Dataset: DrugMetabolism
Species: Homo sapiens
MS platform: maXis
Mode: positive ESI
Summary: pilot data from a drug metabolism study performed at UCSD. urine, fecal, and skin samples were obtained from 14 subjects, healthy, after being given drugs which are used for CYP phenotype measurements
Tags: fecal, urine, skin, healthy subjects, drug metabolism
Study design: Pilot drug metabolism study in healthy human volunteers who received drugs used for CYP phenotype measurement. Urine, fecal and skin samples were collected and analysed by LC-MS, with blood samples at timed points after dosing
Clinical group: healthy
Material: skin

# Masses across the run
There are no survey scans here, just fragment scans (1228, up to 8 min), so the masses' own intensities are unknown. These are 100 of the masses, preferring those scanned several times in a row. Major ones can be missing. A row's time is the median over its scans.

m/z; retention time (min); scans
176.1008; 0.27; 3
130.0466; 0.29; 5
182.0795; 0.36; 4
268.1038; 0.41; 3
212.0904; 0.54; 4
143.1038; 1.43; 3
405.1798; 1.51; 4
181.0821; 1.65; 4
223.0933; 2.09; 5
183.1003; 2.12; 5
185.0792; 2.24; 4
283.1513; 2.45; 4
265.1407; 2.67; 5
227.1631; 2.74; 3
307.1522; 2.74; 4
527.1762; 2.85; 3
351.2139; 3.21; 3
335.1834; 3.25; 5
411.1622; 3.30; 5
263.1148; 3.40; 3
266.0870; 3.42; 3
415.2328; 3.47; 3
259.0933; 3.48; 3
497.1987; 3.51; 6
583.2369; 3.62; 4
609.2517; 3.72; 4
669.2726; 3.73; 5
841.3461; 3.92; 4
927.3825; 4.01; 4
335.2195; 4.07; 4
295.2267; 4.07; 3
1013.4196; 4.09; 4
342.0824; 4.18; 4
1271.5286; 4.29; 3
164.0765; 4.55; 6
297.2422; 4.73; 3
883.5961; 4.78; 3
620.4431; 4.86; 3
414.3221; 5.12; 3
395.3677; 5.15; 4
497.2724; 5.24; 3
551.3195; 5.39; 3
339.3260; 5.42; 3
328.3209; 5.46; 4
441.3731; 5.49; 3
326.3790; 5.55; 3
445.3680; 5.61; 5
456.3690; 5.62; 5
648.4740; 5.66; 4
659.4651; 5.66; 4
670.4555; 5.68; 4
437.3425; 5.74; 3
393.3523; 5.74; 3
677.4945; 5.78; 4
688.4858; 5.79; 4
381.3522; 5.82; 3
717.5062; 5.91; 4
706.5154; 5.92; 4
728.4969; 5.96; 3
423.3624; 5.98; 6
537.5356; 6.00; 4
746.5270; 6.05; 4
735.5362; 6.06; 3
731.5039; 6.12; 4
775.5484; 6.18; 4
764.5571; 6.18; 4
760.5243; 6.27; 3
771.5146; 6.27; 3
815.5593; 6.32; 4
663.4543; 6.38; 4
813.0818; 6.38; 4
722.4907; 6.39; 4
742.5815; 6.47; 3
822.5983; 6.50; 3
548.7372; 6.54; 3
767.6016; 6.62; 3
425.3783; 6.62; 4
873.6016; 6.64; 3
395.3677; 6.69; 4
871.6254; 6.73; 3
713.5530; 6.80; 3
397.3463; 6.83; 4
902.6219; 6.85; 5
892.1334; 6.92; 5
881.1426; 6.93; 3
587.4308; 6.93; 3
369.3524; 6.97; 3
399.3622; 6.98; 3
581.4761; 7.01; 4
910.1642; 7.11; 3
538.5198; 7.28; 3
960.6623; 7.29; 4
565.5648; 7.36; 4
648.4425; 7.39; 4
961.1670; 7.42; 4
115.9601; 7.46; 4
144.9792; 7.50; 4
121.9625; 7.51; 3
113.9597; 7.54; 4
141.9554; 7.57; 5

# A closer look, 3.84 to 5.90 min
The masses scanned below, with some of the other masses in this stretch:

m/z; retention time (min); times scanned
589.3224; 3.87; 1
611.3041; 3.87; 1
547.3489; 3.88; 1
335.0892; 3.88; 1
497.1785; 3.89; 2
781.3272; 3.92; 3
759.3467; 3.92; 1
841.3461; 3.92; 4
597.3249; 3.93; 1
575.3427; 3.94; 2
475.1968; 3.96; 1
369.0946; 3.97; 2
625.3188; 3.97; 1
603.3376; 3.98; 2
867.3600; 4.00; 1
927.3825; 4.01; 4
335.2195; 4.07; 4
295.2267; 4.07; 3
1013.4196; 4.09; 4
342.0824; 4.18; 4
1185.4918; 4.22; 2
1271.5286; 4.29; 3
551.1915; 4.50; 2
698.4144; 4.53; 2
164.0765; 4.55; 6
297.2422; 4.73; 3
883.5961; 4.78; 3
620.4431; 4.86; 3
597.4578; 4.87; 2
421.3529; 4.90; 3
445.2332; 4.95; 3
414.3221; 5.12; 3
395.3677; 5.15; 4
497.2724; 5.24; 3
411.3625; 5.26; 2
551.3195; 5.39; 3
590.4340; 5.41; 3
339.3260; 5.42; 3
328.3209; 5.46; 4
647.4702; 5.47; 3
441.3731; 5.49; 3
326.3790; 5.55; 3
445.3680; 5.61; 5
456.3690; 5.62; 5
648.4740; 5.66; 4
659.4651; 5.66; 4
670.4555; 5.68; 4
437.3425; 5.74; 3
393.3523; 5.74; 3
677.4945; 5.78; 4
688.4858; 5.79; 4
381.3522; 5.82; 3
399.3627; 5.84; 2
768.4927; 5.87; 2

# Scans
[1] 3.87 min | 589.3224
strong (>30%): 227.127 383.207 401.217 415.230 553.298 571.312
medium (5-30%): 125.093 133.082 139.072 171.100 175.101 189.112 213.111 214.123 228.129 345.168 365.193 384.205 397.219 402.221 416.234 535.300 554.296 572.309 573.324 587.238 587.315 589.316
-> Neutral losses: H2O to 571.312, 2 H2O to 553.298. Assigned ions: 571.312 C29H47O11+, 415.230 C21H35O8+, 401.217 C20H33O8+, 383.207 C20H31O7+. Ion formula probably C29H49O12+.

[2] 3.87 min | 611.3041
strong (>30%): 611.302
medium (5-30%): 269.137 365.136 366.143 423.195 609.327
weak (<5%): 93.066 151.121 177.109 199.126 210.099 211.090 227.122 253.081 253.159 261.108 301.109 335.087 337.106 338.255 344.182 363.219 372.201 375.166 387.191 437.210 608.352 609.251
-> Ion formula C29H48NaO12+; adduct and structure open. This ion alone may not settle the call.

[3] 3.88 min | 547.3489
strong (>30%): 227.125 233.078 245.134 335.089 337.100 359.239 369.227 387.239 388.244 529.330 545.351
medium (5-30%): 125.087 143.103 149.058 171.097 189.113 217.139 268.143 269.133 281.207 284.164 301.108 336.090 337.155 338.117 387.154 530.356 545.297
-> Ion formula probably C28H51O10+. A better scan would help confirm this. (p = 0.76)

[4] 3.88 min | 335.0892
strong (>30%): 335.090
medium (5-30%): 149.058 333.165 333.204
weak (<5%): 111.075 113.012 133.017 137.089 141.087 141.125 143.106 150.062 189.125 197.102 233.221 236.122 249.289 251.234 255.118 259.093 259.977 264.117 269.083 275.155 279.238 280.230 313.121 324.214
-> Ion formula probably C18H16NaO5+. This ion alone may not settle the call.

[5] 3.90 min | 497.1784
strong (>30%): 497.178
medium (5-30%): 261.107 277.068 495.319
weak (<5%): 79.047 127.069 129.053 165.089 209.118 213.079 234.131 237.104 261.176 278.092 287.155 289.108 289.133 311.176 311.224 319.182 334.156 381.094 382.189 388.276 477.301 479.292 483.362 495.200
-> Ion formula C25H30NaO9+; adduct and structure open. A better scan would help confirm this.

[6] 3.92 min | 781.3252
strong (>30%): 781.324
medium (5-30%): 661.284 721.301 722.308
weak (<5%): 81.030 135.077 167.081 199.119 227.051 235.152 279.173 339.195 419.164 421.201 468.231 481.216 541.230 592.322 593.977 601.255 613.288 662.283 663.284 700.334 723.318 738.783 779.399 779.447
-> Neutral losses: C2H4O2 to 721.301, C6H12O6 to 601.255. Assigned product ions: 601.255 C30H42NaO11+, 81.030 C3H6NaO+. Ion formula probably C36H54NaO17+. (p = 0.81)

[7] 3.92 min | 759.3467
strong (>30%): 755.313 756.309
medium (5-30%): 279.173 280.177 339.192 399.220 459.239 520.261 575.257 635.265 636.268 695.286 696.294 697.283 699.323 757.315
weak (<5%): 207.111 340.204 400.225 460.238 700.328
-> Neutral losses: C2H4O2 to 699.323. Ion formula probably C36H55O17+. This ion alone may not settle the call. Much of the strong signal is not assigned to this ion.

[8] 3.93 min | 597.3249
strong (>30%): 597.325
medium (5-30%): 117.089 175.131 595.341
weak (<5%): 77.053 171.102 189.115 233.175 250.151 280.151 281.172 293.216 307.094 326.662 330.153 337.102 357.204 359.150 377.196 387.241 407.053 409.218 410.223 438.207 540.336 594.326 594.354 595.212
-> Ion formula C29H50NaO11+; adduct and structure open. A better scan would help confirm this.

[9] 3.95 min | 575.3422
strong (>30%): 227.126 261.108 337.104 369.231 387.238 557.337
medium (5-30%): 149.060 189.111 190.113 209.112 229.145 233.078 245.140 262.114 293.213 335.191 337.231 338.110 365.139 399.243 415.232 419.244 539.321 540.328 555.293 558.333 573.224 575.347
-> Neutral losses: 2 H2O to 539.321. Ion formula probably C29H51O11+. A better scan would help confirm this.

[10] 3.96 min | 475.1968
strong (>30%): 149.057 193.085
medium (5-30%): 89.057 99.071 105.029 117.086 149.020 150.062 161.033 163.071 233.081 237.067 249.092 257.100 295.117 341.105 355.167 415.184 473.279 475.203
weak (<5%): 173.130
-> Ion formula probably C25H31O9+. A better scan would help confirm this. Much of the strong signal is not assigned to this ion.

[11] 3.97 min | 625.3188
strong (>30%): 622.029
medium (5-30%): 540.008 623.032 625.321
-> Ion formula probably C30H50NaO12+. This ion alone may not settle the call. Much of the strong signal is not assigned to this ion.

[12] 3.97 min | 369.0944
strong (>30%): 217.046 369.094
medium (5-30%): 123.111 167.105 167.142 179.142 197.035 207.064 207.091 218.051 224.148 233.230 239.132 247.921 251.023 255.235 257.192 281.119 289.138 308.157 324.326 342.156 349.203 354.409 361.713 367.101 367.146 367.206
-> Ion formula probably C18H18NaO7+. A better scan would help confirm this. (p = 0.80)

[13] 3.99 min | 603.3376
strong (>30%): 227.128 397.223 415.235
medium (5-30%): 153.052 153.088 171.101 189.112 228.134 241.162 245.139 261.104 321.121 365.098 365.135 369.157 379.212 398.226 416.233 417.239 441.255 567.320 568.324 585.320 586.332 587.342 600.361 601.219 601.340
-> Assigned ions: 585.320 C30H49O11+, 567.320 C30H47O10+, 415.235 C21H35O8+, 397.223 C21H33O7+, 245.139 C12H21O5+, 227.128 C12H19O4+. Ion formula probably C30H51O12+.

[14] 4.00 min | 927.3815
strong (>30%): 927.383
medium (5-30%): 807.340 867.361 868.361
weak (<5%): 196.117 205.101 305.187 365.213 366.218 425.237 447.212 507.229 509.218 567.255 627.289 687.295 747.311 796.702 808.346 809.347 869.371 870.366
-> Neutral losses: C2H4O2 to 867.361, C6H12O6 to 747.311.

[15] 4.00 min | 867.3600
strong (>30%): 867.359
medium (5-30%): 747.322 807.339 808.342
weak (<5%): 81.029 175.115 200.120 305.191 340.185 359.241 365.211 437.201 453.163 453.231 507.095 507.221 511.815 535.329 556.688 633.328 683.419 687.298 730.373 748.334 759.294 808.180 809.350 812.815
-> Neutral losses: C2H4O2 to 807.339, C6H12O6 to 687.298.

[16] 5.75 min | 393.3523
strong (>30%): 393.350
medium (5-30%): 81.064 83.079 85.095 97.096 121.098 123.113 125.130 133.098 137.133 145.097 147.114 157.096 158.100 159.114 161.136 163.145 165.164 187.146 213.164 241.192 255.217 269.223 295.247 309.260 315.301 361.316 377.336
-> Ion formula C29H45+; adduct and structure open. A better scan would help confirm this. Much of the strong signal is not assigned to this ion.

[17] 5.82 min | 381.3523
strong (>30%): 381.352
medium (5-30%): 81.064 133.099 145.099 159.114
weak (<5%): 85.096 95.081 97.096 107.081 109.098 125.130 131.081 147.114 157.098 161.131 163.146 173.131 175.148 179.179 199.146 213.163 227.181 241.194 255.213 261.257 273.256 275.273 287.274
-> Ion formula probably C28H45+. A better scan would help confirm this.

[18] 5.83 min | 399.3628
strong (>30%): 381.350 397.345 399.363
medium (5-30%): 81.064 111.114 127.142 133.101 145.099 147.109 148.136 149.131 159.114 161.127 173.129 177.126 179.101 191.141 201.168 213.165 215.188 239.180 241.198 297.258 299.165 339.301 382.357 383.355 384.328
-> Neutral losses: H2O to 381.350. Assigned ions: 381.350 C28H45+, 339.301 C25H39+. Ion formula probably C28H47O+. (p = 0.89). Class: Steroids and steroid derivatives.
Ranked candidates for C28H46O [M+H]+: 6-methylprevitamin D, CC(=CC1=CCCC2(C)C1CCC2C(C)CCCC(C)C)C1=C(C)CCC(O)C1, p=0.09 | episterol, C=C(CCC(C)C1CCC2C3=CCC4CC(O)CCC4(C)C3CCC21C)C(C)C, p=0.08 | ergosta-5,7-dien-3betabeta-ol, CC(C)C(C)CCC(C)C1CCC2C3=CC=C4CC(O)CCC4(C)C3CCC21C, p=0.07 | C=C1CCC(O)CC1=C(C)C=C1CCCC2(C)C1CCC2C(C)CCCC(C)C, p=0.03 | other, p=0.73

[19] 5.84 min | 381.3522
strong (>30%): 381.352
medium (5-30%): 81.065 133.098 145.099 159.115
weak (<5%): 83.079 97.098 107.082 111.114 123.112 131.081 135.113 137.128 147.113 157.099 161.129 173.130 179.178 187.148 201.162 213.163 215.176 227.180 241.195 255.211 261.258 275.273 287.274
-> Ion formula probably C28H45+. A better scan would help confirm this.

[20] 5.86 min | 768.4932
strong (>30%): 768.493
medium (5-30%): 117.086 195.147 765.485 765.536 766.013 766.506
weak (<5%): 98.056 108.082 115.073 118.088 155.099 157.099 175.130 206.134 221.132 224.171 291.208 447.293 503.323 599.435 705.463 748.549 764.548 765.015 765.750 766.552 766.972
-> Ion formula probably C40H76KNO8P+. This ion alone may not settle the call.

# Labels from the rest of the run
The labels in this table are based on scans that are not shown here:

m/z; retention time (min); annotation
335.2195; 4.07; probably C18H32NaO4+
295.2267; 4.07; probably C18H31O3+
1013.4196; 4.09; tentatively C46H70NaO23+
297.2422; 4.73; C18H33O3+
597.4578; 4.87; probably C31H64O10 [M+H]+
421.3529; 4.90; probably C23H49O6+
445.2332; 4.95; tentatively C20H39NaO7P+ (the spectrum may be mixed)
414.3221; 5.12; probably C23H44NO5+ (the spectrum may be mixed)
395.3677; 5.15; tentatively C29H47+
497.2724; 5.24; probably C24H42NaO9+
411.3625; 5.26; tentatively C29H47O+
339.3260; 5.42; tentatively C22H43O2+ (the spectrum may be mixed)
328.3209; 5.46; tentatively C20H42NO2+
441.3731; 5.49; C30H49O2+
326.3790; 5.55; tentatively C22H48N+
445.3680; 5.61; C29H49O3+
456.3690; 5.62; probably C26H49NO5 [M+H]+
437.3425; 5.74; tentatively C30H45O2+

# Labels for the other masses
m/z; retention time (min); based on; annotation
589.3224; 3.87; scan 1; tentatively C29H49O12+
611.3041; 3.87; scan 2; probably C29H48NaO12+
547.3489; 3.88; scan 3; tentatively C28H51O10+
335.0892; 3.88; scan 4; tentatively C18H16NaO5+
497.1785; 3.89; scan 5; probably C25H30NaO9+
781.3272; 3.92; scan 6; tentatively C36H54NaO17+
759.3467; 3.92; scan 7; tentatively C36H55O17+ (the spectrum may be mixed)
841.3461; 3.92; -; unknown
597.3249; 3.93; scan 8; probably C29H50NaO11+
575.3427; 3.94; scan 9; tentatively C29H51O11+
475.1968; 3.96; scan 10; tentatively C25H31O9+ (the spectrum may be mixed)
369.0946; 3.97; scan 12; tentatively C18H18NaO7+
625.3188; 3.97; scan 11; tentatively C30H50NaO12+ (the spectrum may be mixed)
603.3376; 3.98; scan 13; tentatively C30H51O12+
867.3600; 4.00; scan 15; unknown
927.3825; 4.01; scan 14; unknown
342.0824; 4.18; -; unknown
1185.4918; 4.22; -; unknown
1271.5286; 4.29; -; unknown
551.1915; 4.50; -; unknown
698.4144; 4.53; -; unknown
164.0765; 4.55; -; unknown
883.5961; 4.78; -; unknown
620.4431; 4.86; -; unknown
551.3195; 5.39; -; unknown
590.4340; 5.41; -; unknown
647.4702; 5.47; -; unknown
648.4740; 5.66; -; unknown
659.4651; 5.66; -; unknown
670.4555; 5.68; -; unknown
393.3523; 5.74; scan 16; probably C29H45+ (the spectrum may be mixed)
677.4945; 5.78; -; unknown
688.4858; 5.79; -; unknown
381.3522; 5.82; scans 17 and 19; tentatively C28H45+
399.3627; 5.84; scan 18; tentatively C28H47O+
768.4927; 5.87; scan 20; tentatively C40H76KNO8P+, in a PEG-type series, so probably a contaminant